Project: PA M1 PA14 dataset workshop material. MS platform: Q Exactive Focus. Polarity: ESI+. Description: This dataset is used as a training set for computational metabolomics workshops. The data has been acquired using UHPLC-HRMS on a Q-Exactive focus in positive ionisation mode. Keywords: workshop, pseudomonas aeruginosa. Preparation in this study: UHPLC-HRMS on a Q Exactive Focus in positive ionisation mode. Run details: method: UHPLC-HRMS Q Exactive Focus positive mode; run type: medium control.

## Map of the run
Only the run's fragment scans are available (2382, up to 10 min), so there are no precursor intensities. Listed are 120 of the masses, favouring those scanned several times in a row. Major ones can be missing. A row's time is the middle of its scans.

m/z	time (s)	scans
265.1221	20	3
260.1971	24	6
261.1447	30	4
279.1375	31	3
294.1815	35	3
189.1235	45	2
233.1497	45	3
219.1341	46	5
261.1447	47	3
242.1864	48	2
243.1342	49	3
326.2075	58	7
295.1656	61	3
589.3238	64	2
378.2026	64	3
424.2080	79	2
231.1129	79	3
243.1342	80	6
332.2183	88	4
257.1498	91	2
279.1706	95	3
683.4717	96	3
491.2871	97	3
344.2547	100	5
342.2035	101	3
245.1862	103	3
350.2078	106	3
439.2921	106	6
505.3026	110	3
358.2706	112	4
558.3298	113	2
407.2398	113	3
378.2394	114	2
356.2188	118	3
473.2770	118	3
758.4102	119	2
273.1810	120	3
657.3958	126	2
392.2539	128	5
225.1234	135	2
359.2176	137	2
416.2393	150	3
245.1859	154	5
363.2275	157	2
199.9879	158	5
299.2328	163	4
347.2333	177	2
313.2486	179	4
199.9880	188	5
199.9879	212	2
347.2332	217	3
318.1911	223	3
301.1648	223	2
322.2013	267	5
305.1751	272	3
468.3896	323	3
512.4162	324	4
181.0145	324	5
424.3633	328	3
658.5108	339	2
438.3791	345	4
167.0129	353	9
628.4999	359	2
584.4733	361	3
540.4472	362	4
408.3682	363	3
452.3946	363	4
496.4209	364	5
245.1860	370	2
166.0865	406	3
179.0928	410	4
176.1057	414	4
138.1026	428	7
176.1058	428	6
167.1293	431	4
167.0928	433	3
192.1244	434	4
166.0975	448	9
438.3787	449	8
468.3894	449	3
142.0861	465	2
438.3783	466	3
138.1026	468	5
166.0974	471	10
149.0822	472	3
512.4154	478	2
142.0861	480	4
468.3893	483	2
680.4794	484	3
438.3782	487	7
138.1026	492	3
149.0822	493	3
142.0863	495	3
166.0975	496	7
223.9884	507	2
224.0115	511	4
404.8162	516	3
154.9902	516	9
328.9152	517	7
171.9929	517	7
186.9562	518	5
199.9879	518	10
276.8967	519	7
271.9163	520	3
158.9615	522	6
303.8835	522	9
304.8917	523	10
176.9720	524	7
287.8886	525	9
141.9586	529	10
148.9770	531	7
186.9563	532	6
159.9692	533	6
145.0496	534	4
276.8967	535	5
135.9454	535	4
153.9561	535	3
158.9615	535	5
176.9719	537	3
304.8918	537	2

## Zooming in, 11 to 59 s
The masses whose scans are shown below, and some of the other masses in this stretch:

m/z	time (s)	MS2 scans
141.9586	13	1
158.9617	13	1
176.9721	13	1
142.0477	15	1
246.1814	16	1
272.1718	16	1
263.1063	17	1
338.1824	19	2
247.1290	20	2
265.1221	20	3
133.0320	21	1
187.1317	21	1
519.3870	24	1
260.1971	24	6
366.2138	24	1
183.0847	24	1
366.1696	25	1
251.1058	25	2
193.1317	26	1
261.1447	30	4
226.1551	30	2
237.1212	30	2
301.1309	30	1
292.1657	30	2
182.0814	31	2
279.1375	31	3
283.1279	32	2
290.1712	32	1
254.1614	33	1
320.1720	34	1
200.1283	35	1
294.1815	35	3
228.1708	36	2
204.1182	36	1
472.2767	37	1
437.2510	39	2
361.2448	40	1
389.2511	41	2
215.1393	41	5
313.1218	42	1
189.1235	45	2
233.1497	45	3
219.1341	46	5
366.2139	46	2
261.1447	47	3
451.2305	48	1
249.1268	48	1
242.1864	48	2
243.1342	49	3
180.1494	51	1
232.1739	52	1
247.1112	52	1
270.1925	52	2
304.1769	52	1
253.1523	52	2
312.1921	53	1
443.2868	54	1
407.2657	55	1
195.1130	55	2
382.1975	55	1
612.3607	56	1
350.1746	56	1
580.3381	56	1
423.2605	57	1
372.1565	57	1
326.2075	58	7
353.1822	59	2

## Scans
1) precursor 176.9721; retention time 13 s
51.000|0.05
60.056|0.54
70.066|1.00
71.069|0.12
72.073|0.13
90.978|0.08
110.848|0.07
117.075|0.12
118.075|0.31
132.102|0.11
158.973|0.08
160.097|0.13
Unassigned.

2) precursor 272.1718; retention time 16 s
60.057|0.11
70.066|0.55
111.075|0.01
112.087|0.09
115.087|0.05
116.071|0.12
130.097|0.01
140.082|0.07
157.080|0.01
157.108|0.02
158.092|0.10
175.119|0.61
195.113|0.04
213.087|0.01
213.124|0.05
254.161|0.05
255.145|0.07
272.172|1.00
[M+H]+ of C11H21N5O3; a weak lead is Prolylarginine, N=C(N)NCCCC(NC(=O)C1CCCN1)C(=O)O or something close to it. Class: Carboxylic acids and derivatives.
Peaks:
70.066 = C4H8N+
112.087 = C5H10N3+
115.087 = C5H11N2O+
116.071 = C5H10NO2+
140.082 = C6H10N3O+
158.092 = C6H12N3O2+
175.119 = C6H15N4O2+ (loss of C5H7NO)
195.113 = C10H15N2O2+ (loss of CH7N3O)
213.124 = C10H17N2O3+ (loss of CH5N3)
255.145 = C11H19N4O3+ (loss of NH3)
272.172 = C11H22N5O3+ precursor

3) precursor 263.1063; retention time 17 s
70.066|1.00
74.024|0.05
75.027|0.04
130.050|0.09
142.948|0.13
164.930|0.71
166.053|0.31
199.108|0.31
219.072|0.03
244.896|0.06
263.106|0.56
Likely formula C10H18N2O4S ([M+H]+, ion C10H19N2O4S+). Class: Carboxylic acids and derivatives. A better scan would help confirm this.
Peaks:
70.066 = C4H8N+
74.024 = C2H4NO2+
130.050 = C5H8NO3+
166.053 = C5H12NO3S+ (loss of C5H7NO)
199.108 = C9H15N2O3+ (loss of CH4OS)
263.106 = C10H19N2O4S+ precursor
Candidates for C10H18N2O4S [M+H]+, with the chance of each:
CS(=O)CCC(NC(=O)C1CCCN1)C(=O)O (in silico), p=0.19
none of these, p=0.81

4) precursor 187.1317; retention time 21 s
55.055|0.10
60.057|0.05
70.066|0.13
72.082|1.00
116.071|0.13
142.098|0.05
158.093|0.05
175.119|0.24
Small ions: 142.098 C6H12N3O+, 116.071 C5H10NO2+.

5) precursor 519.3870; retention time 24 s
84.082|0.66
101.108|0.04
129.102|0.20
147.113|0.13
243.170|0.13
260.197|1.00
The ion is C24H51N6O6+. Class: Carboxylic acids and derivatives.
Peaks:
84.082 = C5H10N+
129.102 = C6H13N2O+
147.113 = C6H15N2O2+
243.170 = C12H23N2O3+
260.197 = C12H26N3O3+

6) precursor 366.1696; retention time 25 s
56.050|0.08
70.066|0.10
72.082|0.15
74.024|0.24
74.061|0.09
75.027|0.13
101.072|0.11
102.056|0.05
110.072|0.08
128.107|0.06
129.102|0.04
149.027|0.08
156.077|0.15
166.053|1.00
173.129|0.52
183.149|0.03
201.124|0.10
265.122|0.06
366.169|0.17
Likely formula C14H27N3O6S ([M+H]+, ion C14H28N3O6S+). Class: Polypeptides.
Peaks:
56.050 = C3H6N+
70.066 = C4H8N+
72.082 = C4H10N+
74.024 = C2H4NO2+
74.061 = C3H8NO+
75.027 = C3H7S+
101.072 = C4H9N2O+
102.056 = C4H8NO2+
110.072 = C5H8N3+
128.107 = C7H14NO+
129.102 = C6H13N2O+
149.027 = C5H9O3S+
156.077 = C6H10N3O2+
166.053 = C5H12NO3S+
173.129 = C8H17N2O2+
201.124 = C9H17N2O3+
265.122 = C10H21N2O4S+
366.169 = C14H28N3O6S+ precursor
Candidates for C14H27N3O6S [M+H]+, with the chance of each:
CC(C)C(NC(=O)C(N)C(C)O)C(=O)NC(CCS(C)=O)C(=O)O (in silico), p=0.18
none of these, p=0.82

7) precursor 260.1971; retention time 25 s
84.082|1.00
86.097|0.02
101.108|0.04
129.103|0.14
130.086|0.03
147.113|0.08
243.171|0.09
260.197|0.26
C12H25N3O3, seen as [M+H]+. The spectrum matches H-Lys-Leu-OH, CC(C)CC(NC(=O)C(N)CCCCN)C(=O)O (MSI level 2). Stereochemistry is not determined. (Organic acids and derivatives > Carboxylic acids and derivatives).
Peaks:
84.082 = C5H10N+
86.097 = C5H12N+
101.108 = C5H13N2+
129.103 = C6H13N2O+
130.086 = C6H12NO2+
147.113 = C6H15N2O2+
243.171 = C12H23N2O3+ (loss of NH3)
260.197 = C12H26N3O3+ precursor

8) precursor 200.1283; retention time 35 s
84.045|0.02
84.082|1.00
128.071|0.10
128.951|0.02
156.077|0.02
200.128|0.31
Likely formula C10H17NO3 ([M+H]+, ion C10H18NO3+).
Peaks:
84.082 = C5H10N+
128.071 = C6H10NO2+ (loss of C4H8O)
200.128 = C10H18NO3+ precursor

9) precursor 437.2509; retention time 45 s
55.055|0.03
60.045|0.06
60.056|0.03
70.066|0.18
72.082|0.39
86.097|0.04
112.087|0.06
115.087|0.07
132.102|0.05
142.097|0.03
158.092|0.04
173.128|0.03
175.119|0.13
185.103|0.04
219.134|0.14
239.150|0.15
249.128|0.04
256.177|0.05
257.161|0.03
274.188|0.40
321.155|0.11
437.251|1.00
[M+H]+ of C20H32N6O5; a weak lead is Val-Arg-Tyr, CC(C)C(N)C(=O)NC(CCCN=C(N)N)C(=O)NC(Cc1ccc(O)cc1)C(=O)O or something close to it. Class: Polypeptides.
Peaks:
55.055 = C4H7+
60.045 = C2H6NO+
70.066 = C4H8N+
72.082 = C4H10N+
86.097 = C5H12N+
112.087 = C5H10N3+
115.087 = C5H11N2O+
132.102 = C6H14NO2+
142.097 = C6H12N3O+
158.092 = C6H12N3O2+
173.128 = C8H17N2O2+
175.119 = C6H15N4O2+
185.103 = C7H13N4O2+
219.134 = C9H19N2O4+
239.150 = C11H19N4O2+
256.177 = C11H22N5O2+
257.161 = C11H21N4O3+
274.188 = C11H24N5O3+
437.251 = C20H33N6O5+ precursor
Candidates for C20H32N6O5 [M+H]+, with the chance of each:
Val-Arg-Tyr, CC(C)C(N)C(=O)NC(CCCN=C(N)N)C(=O)NC(Cc1ccc(O)cc1)C(=O)O, p=0.29
none of these, p=0.71

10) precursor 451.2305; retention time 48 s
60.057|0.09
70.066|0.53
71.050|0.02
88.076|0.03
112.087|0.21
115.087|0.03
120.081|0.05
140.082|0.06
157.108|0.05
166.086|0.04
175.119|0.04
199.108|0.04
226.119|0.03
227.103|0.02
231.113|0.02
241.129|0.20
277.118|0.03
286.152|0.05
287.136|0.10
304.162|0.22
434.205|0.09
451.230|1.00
[M+H]+ of C20H30N6O6; a weak lead is Arg-Phe-Glu, NC(N)=NCCCC(N)C(=O)NC(Cc1ccccc1)C(=O)NC(CCC(=O)O)C(=O)O or something close to it.
Peaks:
70.066 = C4H8N+
88.076 = C4H10NO+
112.087 = C5H10N3+
115.087 = C5H11N2O+
120.081 = C8H10N+
140.082 = C6H10N3O+
157.108 = C6H13N4O+
166.086 = C9H12NO2+
175.119 = C6H15N4O2+
199.108 = C9H15N2O3+
226.119 = C10H16N3O3+
241.129 = C10H17N4O3+
277.118 = C14H17N2O4+
286.152 = C11H20N5O4+
287.136 = C11H19N4O5+
304.162 = C11H22N5O5+
434.205 = C20H28N5O6+ (loss of NH3)
451.230 = C20H31N6O6+ precursor

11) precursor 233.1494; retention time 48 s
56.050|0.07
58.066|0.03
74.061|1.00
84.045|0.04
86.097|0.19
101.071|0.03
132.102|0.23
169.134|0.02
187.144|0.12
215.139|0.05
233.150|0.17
Likely formula C10H20N2O4 ([M+H]+, ion C10H21N2O4+). Class: Carboxylic acids and derivatives.
Peaks:
56.050 = C3H6N+
74.061 = C3H8NO+
86.097 = C5H12N+
132.102 = C6H14NO2+
187.144 = C9H19N2O2+ (loss of CH2O2)
215.139 = C10H19N2O3+ (loss of H2O)
233.150 = C10H21N2O4+ precursor

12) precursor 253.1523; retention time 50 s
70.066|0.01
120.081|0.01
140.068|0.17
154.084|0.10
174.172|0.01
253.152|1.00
Tentative composition C11H22N2NaO3+. Class: Carboxylic acids and derivatives.
Peaks:
70.066 = C4H8N+
140.068 = C5H11NNaO2+
154.084 = C6H13NNaO2+ (loss of C5H9NO)
253.152 = C11H22N2NaO3+ precursor
Candidates for C11H22N2O3 [M+Na]+, with the chance of each:
Leucylvaline, CC(C)CC(N)C(=O)NC(C(=O)O)C(C)C, p=0.13
none of these, p=0.87

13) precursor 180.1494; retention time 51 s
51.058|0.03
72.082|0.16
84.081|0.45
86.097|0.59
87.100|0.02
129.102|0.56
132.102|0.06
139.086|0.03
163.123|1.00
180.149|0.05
Neutral losses: NH3 to 163.123. Small ions: 163.123 C10H15N2+.

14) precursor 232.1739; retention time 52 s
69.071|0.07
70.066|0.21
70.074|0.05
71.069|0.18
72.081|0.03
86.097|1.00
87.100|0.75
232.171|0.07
[M+H]+ of C11H22N2O3; a weak lead is H-Ile-Val-OH, CCC(C)C(N)C(=O)NC(C(=O)O)C(C)C or something close to it. Class: Carboxylic acids and derivatives. The selected precursor is its M+1 isotope peak.

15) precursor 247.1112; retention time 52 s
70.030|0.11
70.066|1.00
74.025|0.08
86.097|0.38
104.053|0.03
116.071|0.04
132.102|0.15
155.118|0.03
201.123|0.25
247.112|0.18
Tentative composition C10H19N2O3S+. Class: Carboxylic acids and derivatives.
Peaks:
70.030 = C3H4NO+
70.066 = C4H8N+
74.025 = C2H4NO2+
86.097 = C5H12N+
132.102 = C6H14NO2+
201.123 = C9H17N2O3+ (loss of CH2S)
247.112 = C10H19N2O3S+ precursor
Candidates for C10H18N2O3S [M+H]+, with the chance of each:
Prolyl-Methionine, CSCCC(NC(=O)C1CCCN1)C(=O)O, p=0.24
none of these, p=0.76

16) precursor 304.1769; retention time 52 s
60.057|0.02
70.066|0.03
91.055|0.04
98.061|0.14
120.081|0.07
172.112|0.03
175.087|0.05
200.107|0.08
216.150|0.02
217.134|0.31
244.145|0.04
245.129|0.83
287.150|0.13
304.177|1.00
Likely N=C(N)NCCCC1NC(=O)C(Cc2ccccc2)NC1=O or a close isomer (C15H21N5O2, [M+H]+). Class: Carboxylic acids and derivatives.
Peaks:
91.055 = C7H7+
98.061 = C5H8NO+
120.081 = C8H10N+
175.087 = C10H11N2O+
200.107 = C13H14NO+
217.134 = C13H17N2O+ (loss of C2H5N3O)
244.145 = C14H18N3O+ (loss of CH4N2O)
245.129 = C14H17N2O2+ (loss of CH5N3)
287.150 = C15H19N4O2+ (loss of NH3)
304.177 = C15H22N5O2+ precursor

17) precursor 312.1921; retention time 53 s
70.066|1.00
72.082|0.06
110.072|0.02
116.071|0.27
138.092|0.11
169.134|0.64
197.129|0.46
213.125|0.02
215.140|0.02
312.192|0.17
[M+H]+ of C15H25N3O4; a weak lead is Pro-Val-Pro, CC(C)C(NC(=O)C1CCCN1)C(=O)N1CCCC1C(=O)O or something close to it. Class: Carboxylic acids and derivatives.
Peaks:
70.066 = C4H8N+
72.082 = C4H10N+
116.071 = C5H10NO2+
138.092 = C8H12NO+
169.134 = C9H17N2O+
197.129 = C10H17N2O2+
312.192 = C15H26N3O4+ precursor

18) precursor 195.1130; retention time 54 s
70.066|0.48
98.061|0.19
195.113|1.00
[M+H]+ of C10H14N2O2; a weak lead is O=C1C2CCCN2C(=O)C2CCCN12 or something close to it.
Peaks:
70.066 = C4H8N+
98.061 = C5H8NO+ (loss of C5H7NO)
195.113 = C10H15N2O2+ precursor

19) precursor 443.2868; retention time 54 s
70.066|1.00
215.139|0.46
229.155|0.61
Tentative composition C21H39N4O6+.
Peaks:
70.066 = C4H8N+
215.139 = C10H19N2O3+
229.155 = C11H21N2O3+

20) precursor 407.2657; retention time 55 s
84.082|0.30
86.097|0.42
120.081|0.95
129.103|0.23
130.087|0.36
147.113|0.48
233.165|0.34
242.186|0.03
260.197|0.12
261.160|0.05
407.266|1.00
[M+H]+ of C21H34N4O4; a weak lead is phenylalanylleucyllysine, CC(C)CC(NC(=O)C(N)Cc1ccccc1)C(=O)NC(CCCCN)C(=O)O or something close to it. Class: Polypeptides.
Peaks:
84.082 = C5H10N+
86.097 = C5H12N+
120.081 = C8H10N+
129.103 = C6H13N2O+
130.087 = C6H12NO2+
147.113 = C6H15N2O2+
233.165 = C14H21N2O+
260.197 = C12H26N3O3+
261.160 = C15H21N2O2+
407.266 = C21H35N4O4+ precursor

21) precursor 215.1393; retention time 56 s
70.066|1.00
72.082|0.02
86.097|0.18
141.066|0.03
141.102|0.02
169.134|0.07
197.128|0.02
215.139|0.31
[M+H]+ of C10H18N2O3; a weak lead is H-Pro-Val-OH, CC(C)C(NC(=O)C1CCCN1)C(=O)O or something close to it. Class: Carboxylic acids and derivatives.
Peaks:
70.066 = C4H8N+
86.097 = C5H12N+
169.134 = C9H17N2O+ (loss of CH2O2)
215.139 = C10H19N2O3+ precursor
Candidates for C10H18N2O3 [M+H]+, with the chance of each:
H-Pro-Val-OH, CC(C)C(NC(=O)C1CCCN1)C(=O)O, p=0.43
none of these, p=0.57

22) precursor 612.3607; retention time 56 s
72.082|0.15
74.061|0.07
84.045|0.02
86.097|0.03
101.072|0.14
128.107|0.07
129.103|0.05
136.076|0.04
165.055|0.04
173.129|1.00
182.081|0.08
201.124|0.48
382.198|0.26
Tentative composition C29H50N5O9+.
Peaks:
72.082 = C4H10N+
74.061 = C3H8NO+
101.072 = C4H9N2O+
128.107 = C7H14NO+
129.103 = C6H13N2O+
173.129 = C8H17N2O2+
182.081 = C9H12NO3+
201.124 = C9H17N2O3+
382.198 = C18H28N3O6+

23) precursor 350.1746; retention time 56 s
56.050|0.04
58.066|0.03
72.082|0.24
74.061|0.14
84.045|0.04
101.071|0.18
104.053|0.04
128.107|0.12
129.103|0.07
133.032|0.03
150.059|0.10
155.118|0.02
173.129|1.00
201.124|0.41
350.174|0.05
[M+H]+ of C14H27N3O5S; a weak lead is Thr-Val-Met, CSCCC(NC(=O)C(NC(=O)C(N)C(C)O)C(C)C)C(=O)O or something close to it. Class: Carboxylic acids and derivatives.
Peaks:
72.082 = C4H10N+
74.061 = C3H8NO+
101.071 = C4H9N2O+
128.107 = C7H14NO+
129.103 = C6H13N2O+
150.059 = C5H12NO2S+
173.129 = C8H17N2O2+
201.124 = C9H17N2O3+
350.174 = C14H28N3O5S+ precursor

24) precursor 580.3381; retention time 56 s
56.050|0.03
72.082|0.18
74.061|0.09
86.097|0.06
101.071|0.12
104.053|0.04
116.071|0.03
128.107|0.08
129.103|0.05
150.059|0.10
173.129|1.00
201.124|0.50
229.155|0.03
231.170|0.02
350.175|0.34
Small ions: 173.129 C8H17N2O2+, 128.107 C7H14NO+, 101.071 C4H9N2O+.

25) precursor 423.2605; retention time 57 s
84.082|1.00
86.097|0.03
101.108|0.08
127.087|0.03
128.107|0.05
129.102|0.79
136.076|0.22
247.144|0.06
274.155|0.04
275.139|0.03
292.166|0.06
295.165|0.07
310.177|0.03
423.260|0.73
Likely formula C21H34N4O5 ([M+H]+, ion C21H35N4O5+). Class: Polypeptides.
Peaks:
84.082 = C5H10N+
101.108 = C5H13N2+
128.107 = C7H14NO+
129.102 = C6H13N2O+
136.076 = C8H10NO+
247.144 = C14H19N2O2+
292.166 = C15H22N3O3+
295.165 = C15H23N2O4+
423.260 = C21H35N4O5+ precursor

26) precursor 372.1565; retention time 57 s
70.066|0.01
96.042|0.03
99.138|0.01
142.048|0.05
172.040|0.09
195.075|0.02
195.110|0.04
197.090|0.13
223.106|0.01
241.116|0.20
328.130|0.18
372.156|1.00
Comes out with scan 23, and together they fit one molecule, C14H27N3O5S, as [M+H]+ there and [M+Na]+ here. [M+Na]+ of C14H27N3O5S; a weak lead is Thr-Val-Met, CSCCC(NC(=O)C(NC(=O)C(N)C(C)O)C(C)C)C(=O)O or something close to it.
Peaks:
70.066 = C4H8N+
96.042 = C3H7NNaO+
142.048 = C4H9NNaO3+
195.075 = C7H12N2NaO3+
195.110 = C8H16N2NaO2+
197.090 = C7H14N2NaO3+
223.106 = C9H16N2NaO3+
241.116 = C9H18N2NaO4+
328.130 = C12H23N3NaO4S+ (loss of C2H4O)
372.156 = C14H27N3NaO5S+ precursor

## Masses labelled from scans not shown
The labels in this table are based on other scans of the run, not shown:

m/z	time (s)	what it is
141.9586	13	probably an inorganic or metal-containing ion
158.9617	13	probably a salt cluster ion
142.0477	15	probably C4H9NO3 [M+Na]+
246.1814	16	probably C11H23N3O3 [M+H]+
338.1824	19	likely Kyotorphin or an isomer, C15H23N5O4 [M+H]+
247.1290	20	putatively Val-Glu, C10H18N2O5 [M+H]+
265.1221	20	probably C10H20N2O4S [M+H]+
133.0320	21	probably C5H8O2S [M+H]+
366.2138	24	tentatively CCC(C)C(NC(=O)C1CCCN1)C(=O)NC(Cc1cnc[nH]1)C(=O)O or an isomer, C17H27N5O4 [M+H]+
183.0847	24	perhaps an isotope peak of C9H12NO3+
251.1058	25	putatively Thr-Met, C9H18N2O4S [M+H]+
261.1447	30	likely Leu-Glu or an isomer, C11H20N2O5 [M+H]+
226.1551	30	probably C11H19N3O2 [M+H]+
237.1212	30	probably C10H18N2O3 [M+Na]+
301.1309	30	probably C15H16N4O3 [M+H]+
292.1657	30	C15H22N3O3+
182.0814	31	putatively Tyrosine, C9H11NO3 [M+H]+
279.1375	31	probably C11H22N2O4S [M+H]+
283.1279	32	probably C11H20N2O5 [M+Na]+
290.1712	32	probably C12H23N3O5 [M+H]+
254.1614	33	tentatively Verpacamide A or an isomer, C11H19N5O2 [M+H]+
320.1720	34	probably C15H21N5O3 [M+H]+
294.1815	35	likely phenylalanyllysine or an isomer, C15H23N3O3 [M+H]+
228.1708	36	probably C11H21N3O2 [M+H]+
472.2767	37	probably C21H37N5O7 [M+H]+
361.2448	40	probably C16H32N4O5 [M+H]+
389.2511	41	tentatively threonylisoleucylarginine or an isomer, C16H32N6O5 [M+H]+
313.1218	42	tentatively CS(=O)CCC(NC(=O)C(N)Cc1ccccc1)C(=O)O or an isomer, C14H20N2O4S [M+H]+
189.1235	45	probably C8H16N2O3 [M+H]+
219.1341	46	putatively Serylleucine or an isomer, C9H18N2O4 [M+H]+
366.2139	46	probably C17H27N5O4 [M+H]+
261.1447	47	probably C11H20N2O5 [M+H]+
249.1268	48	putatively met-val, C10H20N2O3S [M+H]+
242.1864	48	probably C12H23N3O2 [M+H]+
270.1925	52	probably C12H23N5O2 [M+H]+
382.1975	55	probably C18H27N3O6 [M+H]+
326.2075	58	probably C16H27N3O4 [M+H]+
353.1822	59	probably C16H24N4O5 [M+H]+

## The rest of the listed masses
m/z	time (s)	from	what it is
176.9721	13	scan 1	unassigned
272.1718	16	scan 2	tentatively Prolylarginine or an isomer, C11H21N5O3 [M+H]+
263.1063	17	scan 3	probably C10H18N2O4S [M+H]+
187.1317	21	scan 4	unassigned
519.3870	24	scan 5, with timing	probably [2M+H]+ of the molecule that gives 260.1971 (putatively H-Lys-Leu-OH or an isomer)
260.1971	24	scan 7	putatively H-Lys-Leu-OH or an isomer, C12H25N3O3 [M+H]+
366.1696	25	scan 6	probably C14H27N3O6S [M+H]+
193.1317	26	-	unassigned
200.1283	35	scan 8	probably C10H17NO3 [M+H]+
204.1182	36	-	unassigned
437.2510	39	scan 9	tentatively Val-Arg-Tyr or an isomer, C20H32N6O5 [M+H]+
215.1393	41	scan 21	tentatively H-Pro-Val-OH or an isomer, C10H18N2O3 [M+H]+
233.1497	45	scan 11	probably C10H20N2O4 [M+H]+
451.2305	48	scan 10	tentatively Arg-Phe-Glu or an isomer, C20H30N6O6 [M+H]+
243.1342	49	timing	probably [M+H-H2O]+ of the molecule that gives 261.1447 (C11H20N2O5)
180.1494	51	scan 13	unassigned
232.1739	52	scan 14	perhaps an isotope peak of C11H23N2O3+
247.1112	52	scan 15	tentatively C10H19N2O3S+
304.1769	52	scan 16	likely N=C(N)NCCCC1NC(=O)C(Cc2ccccc2)NC1=O or an isomer, C15H21N5O2 [M+H]+
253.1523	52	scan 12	tentatively C11H22N2NaO3+
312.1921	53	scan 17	tentatively Pro-Val-Pro or an isomer, C15H25N3O4 [M+H]+
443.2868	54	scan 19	tentatively C21H39N4O6+
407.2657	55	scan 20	tentatively phenylalanylleucyllysine or an isomer, C21H34N4O4 [M+H]+
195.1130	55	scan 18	tentatively O=C1C2CCCN2C(=O)C2CCCN12 or an isomer, C10H14N2O2 [M+H]+
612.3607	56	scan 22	tentatively C29H50N5O9+
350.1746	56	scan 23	tentatively Thr-Val-Met or an isomer, C14H27N3O5S [M+H]+
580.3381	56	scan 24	unassigned
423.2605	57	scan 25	probably C21H34N4O5 [M+H]+
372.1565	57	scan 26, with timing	probably [M+Na]+ of the molecule that gives 350.1746 (tentatively Thr-Val-Met or an isomer)

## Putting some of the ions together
- At 24 s, 2 masses probably come from one molecule, putatively H-Lys-Leu-OH or an isomer (C12H25N3O3): 260.1971 [M+H]+ and 519.3870 [2M+H]+.
- At 47 s, 2 masses probably come from one molecule, C11H20N2O5: 261.1447 [M+H]+ and 243.1342 [M+H-H2O]+.
- At 56 s, 2 masses probably come from one molecule, tentatively Thr-Val-Met or an isomer (C14H27N3O5S): 350.1746 [M+H]+ and 372.1565 [M+Na]+.